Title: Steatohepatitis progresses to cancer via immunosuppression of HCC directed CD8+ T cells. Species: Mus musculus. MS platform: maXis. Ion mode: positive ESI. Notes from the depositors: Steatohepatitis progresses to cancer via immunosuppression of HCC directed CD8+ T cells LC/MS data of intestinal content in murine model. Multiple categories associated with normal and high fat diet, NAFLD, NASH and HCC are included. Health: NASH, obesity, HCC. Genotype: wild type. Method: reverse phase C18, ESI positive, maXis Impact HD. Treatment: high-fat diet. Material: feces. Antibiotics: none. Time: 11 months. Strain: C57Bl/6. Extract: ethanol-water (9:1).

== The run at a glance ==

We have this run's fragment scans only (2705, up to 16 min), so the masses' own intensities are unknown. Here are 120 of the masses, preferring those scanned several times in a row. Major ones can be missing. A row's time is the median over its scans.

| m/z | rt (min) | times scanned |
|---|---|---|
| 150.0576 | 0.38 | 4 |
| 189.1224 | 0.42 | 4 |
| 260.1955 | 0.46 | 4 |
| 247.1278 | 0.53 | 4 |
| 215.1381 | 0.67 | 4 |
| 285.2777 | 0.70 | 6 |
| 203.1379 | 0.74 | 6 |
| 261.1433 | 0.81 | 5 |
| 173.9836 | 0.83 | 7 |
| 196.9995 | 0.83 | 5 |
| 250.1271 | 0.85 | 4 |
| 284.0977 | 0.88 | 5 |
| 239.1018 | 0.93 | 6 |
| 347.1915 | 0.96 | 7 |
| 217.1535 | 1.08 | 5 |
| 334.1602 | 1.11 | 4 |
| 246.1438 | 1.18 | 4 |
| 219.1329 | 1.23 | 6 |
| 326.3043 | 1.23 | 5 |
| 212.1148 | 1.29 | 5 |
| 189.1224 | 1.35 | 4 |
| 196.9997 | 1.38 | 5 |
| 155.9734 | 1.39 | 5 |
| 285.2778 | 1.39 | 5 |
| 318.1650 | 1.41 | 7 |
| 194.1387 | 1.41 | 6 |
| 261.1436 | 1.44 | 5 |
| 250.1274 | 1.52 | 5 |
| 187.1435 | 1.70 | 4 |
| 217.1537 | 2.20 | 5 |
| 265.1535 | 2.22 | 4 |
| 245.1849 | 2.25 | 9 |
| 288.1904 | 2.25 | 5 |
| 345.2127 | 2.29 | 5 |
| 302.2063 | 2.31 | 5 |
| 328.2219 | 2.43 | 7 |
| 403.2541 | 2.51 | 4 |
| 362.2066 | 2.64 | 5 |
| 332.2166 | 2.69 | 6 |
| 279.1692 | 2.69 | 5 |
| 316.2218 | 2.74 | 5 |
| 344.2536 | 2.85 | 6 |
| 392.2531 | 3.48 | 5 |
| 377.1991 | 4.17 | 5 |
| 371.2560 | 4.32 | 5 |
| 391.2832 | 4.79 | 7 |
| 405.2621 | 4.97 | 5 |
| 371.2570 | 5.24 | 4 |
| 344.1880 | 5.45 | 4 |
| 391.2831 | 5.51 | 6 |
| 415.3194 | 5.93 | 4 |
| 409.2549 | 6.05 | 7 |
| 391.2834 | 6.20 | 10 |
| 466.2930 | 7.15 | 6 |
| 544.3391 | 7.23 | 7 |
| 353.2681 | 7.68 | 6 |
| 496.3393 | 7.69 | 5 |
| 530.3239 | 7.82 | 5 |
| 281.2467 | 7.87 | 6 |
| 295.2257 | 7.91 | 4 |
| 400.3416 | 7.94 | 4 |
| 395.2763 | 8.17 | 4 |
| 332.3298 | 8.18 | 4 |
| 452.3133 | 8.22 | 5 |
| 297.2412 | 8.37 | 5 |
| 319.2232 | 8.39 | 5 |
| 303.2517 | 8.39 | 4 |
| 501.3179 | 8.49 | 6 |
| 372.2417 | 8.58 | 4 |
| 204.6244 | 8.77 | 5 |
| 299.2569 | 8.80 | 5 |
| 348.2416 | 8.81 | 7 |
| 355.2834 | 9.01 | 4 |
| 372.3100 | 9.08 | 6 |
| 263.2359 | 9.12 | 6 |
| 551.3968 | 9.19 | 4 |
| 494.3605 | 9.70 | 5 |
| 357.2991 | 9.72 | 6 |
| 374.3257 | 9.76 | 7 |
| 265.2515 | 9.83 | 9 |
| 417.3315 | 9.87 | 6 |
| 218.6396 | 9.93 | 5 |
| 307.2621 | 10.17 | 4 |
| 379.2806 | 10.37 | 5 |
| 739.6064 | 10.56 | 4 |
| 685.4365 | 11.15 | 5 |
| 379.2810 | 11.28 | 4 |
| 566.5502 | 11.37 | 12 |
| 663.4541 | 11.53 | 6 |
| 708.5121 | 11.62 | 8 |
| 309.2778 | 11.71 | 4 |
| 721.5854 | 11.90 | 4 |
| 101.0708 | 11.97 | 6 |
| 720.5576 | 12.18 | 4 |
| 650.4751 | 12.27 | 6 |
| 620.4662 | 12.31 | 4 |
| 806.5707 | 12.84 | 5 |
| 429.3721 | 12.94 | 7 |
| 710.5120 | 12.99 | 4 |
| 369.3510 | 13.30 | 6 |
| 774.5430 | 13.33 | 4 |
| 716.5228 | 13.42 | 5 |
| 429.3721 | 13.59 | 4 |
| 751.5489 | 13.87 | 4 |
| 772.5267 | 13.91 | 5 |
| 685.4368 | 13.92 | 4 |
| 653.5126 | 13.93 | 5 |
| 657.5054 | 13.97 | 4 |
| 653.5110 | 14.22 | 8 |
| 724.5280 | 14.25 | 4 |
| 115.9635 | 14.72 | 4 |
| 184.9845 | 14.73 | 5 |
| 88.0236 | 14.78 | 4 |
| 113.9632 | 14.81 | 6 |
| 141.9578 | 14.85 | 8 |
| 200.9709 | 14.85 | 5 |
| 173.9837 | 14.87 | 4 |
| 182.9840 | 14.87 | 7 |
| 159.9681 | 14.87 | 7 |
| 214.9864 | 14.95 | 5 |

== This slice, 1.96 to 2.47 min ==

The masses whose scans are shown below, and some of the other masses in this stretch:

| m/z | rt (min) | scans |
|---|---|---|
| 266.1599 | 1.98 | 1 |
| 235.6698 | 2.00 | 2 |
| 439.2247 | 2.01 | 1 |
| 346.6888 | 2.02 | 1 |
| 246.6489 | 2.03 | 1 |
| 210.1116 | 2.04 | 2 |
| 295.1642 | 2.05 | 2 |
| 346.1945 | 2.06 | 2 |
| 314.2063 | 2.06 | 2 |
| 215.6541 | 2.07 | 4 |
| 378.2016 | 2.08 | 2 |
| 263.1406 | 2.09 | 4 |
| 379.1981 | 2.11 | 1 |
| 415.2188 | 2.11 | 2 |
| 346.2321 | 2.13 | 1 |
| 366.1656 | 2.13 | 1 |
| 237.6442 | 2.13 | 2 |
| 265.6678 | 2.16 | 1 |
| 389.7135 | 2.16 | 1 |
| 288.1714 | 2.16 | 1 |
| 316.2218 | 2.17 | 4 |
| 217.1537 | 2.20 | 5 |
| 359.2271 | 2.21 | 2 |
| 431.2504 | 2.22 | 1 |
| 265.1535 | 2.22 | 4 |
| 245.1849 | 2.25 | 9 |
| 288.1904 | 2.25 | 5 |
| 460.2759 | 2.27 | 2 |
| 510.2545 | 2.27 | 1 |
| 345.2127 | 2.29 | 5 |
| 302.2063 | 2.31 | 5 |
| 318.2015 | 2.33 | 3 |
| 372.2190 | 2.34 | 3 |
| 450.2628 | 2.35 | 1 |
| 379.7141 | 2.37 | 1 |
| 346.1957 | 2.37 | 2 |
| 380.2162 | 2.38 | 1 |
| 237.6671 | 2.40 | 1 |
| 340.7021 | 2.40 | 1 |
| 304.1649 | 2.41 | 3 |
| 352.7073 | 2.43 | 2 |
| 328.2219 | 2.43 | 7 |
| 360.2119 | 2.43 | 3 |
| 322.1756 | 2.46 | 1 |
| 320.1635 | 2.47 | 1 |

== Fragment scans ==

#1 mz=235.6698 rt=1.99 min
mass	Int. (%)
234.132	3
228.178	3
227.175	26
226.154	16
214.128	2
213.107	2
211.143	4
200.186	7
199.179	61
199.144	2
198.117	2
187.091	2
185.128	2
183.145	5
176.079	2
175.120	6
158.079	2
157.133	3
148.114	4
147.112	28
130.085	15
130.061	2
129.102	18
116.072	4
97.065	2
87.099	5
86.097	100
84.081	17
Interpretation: Not annotated.

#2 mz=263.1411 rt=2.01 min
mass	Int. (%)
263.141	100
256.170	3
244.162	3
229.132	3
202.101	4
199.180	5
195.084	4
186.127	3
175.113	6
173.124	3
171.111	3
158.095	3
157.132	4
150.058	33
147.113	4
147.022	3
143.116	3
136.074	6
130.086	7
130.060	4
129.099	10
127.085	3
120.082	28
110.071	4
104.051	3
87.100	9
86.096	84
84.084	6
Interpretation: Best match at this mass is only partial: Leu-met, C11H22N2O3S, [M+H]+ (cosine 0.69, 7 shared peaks). Candidate ion formulas, none certain: C11H23N2O3S+ 0.48. Small ions: 120.082 C8H10N+, 86.096 C5H12N+. Commonly read as 120.082 (phenylalanine immonium), 86.096 (leucine or isoleucine immonium), though other structures fit.

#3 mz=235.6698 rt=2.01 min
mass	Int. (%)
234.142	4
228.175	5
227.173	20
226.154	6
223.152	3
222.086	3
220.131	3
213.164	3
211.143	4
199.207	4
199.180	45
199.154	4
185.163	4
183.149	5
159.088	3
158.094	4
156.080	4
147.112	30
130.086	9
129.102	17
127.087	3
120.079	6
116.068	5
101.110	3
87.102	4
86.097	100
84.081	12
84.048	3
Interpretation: No annotation.

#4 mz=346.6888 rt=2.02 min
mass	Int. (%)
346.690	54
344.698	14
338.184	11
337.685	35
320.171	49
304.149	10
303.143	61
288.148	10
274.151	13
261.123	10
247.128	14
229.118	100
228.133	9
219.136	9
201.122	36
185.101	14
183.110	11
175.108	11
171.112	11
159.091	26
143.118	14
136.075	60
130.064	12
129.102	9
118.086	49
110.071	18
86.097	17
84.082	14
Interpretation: Small ions: 118.086 C5H12NO2+.

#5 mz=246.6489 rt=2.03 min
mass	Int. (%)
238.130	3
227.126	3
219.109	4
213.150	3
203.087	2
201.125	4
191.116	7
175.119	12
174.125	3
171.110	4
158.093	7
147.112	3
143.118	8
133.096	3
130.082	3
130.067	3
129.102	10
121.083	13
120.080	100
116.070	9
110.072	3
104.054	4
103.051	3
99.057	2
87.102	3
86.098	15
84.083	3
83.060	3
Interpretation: Unknown.

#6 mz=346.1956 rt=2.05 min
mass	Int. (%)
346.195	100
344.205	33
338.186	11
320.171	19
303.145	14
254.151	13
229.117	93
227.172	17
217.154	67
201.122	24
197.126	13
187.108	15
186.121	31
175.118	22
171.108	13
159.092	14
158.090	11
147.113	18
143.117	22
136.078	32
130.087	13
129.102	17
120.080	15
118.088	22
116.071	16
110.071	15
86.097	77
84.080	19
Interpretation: Ion formula probably C15H28N3O6+.
Peak assignments:
- m/z 84.080 C5H10N+
- m/z 86.097 C5H12N+
- m/z 110.071 C5H8N3+
- m/z 116.071 C5H10NO2+
- m/z 120.080 C8H10N+
- m/z 129.102 C6H13N2O+
- m/z 130.087 C6H12NO2+
- m/z 143.117 C7H15N2O+
- m/z 147.113 C6H15N2O2+
- m/z 159.092 C10H11N2+
- m/z 187.108 C8H15N2O3+
- m/z 201.122 C9H17N2O3+
- m/z 217.154 C10H21N2O3+
- m/z 229.117 C10H17N2O4+
- m/z 346.195 C15H28N3O6+ precursor
Candidates for C15H27N3O6 [M+H]+, with the chance of each:
- Leu-Asp-Val, CC(C)CC(N)C(=O)NC(CC(=O)O)C(=O)NC(C(=O)O)C(C)C 0.14
- Glu-Val-Val, CC(C)C(NC(=O)C(NC(=O)C(N)CCC(=O)O)C(C)C)C(=O)O 0.05
- something else 0.81

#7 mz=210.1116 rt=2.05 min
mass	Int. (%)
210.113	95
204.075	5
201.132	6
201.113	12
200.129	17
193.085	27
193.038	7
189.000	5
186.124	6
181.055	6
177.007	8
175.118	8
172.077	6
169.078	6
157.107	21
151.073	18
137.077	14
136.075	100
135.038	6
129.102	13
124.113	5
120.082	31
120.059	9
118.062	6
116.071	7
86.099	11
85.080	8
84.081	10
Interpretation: Ion C11H16NO3+, likely [M+H]+ of C11H15NO3; structure open.

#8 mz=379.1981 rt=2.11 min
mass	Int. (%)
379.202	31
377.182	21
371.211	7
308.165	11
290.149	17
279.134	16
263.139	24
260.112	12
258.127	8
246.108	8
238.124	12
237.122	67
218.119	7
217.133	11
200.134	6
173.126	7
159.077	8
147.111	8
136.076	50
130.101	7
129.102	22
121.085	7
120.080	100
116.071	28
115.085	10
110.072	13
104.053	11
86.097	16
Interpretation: Small ions: 120.080 C8H10N+, 116.071 C5H10NO2+, 115.085 C5H11N2O+, 86.097 C5H12N+. Commonly read as 120.080 (phenylalanine immonium), 86.097 (leucine or isoleucine immonium), though other structures fit.

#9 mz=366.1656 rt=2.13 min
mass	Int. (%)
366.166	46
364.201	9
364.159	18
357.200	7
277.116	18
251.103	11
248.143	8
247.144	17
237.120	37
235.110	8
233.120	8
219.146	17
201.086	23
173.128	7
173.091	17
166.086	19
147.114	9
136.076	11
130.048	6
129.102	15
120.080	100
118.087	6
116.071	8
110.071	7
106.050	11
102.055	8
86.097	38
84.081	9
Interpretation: Ion formula probably C15H25N3NaO6+. Another ion of the same compound would help confirm this.
Peak assignments:
- m/z 84.081 C5H10N+
- m/z 86.097 C5H12N+
- m/z 102.055 C4H8NO2+
- m/z 106.050 C3H8NO3+
- m/z 110.071 C5H8N3+
- m/z 116.071 C5H10NO2+
- m/z 118.087 C5H12NO2+
- m/z 120.080 C8H10N+
- m/z 129.102 C6H13N2O+
- m/z 130.048 C3H9NNaO3+
- m/z 136.076 C8H10NO+
- m/z 166.086 C9H12NO2+
- m/z 173.091 C7H13N2O3+
- m/z 173.128 C8H17N2O2+
- m/z 201.086 C8H13N2O4+
- m/z 219.146 C11H20N2NaO+
- m/z 237.120 C10H18N2NaO3+
- m/z 247.144 C14H19N2O2+
- m/z 251.103 C12H15N2O4+
- m/z 366.166 C15H25N3NaO6+ precursor

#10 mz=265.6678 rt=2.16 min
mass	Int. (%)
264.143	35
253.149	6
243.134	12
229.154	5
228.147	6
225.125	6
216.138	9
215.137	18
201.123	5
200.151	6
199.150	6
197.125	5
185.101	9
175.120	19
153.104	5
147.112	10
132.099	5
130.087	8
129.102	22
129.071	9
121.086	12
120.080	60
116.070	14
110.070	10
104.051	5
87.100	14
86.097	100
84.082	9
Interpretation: Unassigned.

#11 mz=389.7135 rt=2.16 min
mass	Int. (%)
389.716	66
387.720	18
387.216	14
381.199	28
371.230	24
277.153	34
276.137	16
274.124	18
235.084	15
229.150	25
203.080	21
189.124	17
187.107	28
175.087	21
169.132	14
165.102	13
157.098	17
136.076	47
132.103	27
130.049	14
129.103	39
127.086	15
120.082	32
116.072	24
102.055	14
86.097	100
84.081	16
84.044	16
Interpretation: Small ions: 130.049 C5H8NO3+, 129.103 C6H13N2O+, 120.082 C8H10N+, 102.055 C4H8NO2+, 86.097 C5H12N+, 84.081 C5H10N+, 84.044 C4H6NO+. Commonly read as 120.082 (phenylalanine immonium), 86.097 (leucine or isoleucine immonium), 84.081 (lysine or pipecolate immonium), though other structures fit.

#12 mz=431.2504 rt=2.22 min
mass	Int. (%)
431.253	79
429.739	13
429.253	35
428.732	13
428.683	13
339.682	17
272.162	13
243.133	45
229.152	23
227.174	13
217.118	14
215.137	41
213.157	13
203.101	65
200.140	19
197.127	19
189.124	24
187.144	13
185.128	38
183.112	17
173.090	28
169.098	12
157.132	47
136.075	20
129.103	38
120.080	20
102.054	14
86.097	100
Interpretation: Small ions: 129.103 C6H13N2O+, 120.080 C8H10N+, 102.054 C4H8NO2+, 86.097 C5H12N+. Commonly read as 120.080 (phenylalanine immonium), 86.097 (leucine or isoleucine immonium), though other structures fit.

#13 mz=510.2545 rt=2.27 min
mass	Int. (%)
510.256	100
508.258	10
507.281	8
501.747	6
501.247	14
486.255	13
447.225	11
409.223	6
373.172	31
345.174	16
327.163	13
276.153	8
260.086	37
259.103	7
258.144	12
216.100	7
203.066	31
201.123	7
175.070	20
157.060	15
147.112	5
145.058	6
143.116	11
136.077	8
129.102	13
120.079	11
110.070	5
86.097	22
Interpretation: Small ions: 157.060 C6H9N2O3+, 147.112 C6H15N2O2+, 86.097 C5H12N+. Commonly read as 86.097 (leucine or isoleucine immonium), though other structures fit.

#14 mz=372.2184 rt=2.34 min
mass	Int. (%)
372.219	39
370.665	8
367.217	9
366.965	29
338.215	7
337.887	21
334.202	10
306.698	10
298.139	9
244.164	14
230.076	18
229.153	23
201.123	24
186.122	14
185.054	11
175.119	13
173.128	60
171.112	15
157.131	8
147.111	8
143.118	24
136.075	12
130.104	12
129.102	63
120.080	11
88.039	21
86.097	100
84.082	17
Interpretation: Small ions: 147.111 C6H15N2O2+, 120.080 C8H10N+, 88.039 C3H6NO2+, 86.097 C5H12N+. Commonly read as 86.097 (leucine or isoleucine immonium), though other structures fit.

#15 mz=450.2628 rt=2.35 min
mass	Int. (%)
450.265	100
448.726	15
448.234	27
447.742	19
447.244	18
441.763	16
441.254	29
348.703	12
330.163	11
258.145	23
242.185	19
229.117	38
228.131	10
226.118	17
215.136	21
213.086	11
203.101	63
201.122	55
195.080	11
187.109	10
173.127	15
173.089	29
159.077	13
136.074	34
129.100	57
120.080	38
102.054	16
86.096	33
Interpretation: Small ions: 120.080 C8H10N+, 102.054 C4H8NO2+, 86.096 C5H12N+. Commonly read as 120.080 (phenylalanine immonium), 86.096 (leucine or isoleucine immonium), though other structures fit.

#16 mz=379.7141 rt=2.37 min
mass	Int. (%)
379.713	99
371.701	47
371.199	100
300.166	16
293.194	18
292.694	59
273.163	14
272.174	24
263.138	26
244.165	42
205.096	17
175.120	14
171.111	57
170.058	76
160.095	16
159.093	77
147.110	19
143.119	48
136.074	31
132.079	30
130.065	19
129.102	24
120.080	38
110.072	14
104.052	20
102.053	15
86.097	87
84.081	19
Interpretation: Small ions: 130.065 C9H8N+, 120.080 C8H10N+, 86.097 C5H12N+, 84.081 C5H10N+. Commonly read as 130.065 (indole methylene), 120.080 (phenylalanine immonium), 86.097 (leucine or isoleucine immonium), though other structures fit.

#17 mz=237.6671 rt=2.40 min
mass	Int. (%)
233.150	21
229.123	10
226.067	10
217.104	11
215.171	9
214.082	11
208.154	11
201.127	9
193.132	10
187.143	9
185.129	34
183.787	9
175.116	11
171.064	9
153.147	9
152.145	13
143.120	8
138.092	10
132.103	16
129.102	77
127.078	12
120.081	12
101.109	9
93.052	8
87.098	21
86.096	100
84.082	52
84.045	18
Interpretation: Not annotated.

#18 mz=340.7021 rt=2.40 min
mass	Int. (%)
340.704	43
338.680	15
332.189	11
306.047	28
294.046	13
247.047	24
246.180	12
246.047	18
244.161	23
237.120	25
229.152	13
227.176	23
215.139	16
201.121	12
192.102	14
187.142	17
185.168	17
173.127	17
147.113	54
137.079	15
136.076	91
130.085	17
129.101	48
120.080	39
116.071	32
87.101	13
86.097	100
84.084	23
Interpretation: Small ions: 120.080 C8H10N+, 116.071 C5H10NO2+, 86.097 C5H12N+. Commonly read as 120.080 (phenylalanine immonium), 86.097 (leucine or isoleucine immonium), though other structures fit.

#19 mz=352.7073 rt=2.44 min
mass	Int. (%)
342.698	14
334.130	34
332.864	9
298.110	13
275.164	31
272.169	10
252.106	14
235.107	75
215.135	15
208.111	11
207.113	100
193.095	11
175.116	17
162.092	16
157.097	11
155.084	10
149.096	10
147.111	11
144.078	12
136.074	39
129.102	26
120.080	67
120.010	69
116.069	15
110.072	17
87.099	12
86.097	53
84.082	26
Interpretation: Small ions: 147.111 C6H15N2O2+, 120.080 C8H10N+, 86.097 C5H12N+. Commonly read as 120.080 (phenylalanine immonium), 86.097 (leucine or isoleucine immonium), though other structures fit.

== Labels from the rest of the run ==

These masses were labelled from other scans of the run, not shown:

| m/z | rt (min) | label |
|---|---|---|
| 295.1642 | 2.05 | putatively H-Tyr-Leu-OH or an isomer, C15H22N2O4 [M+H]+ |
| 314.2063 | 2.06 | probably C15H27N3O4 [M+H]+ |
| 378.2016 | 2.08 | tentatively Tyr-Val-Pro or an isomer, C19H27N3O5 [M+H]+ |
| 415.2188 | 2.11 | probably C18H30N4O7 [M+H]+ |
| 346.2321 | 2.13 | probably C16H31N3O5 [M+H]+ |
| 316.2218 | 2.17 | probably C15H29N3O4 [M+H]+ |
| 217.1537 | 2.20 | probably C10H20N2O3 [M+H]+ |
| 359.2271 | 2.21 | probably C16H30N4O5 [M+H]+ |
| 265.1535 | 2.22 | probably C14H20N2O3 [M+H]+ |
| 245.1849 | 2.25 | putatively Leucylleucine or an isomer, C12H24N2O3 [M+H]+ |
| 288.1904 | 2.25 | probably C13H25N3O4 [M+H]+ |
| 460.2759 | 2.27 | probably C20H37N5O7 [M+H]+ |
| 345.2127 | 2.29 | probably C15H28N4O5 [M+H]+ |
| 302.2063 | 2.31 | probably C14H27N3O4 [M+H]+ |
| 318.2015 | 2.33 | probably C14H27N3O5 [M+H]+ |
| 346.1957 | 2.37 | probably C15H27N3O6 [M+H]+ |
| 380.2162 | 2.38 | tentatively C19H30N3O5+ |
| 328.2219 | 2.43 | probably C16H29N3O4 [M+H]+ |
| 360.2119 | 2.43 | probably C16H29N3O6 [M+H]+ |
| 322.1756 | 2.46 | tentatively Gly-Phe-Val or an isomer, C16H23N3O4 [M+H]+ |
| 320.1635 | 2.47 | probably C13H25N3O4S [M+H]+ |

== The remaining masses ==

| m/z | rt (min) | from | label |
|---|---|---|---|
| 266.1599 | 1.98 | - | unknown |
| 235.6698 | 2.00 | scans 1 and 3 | unknown |
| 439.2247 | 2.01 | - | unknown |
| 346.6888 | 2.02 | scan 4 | unknown |
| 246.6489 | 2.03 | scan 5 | unknown |
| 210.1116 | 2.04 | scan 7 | probably C11H15NO3 [M+H]+ |
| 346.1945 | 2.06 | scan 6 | tentatively C15H28N3O6+ |
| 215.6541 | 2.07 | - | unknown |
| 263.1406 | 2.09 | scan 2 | unknown |
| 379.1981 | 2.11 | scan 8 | unknown |
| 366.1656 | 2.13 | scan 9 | tentatively C15H25N3NaO6+ |
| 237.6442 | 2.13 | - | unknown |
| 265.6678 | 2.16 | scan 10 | unknown |
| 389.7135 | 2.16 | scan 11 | unknown |
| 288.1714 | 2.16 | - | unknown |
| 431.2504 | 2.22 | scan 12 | unknown |
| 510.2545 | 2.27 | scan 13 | unknown |
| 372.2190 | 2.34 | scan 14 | unknown |
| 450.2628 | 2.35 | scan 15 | unknown |
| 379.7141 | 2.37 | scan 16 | unknown |
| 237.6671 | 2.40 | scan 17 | unknown |
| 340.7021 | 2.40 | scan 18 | unknown |
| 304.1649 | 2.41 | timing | probably [M+H-H2O]+ of the molecule that gives 322.1756 (tentatively Gly-Phe-Val or an isomer) |
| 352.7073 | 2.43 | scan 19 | unknown |

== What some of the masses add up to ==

- At 2.46 min, 2 masses probably come from one molecule, tentatively Gly-Phe-Val or an isomer (C16H23N3O4): 322.1756 [M+H]+ and 304.1649 [M+H-H2O]+.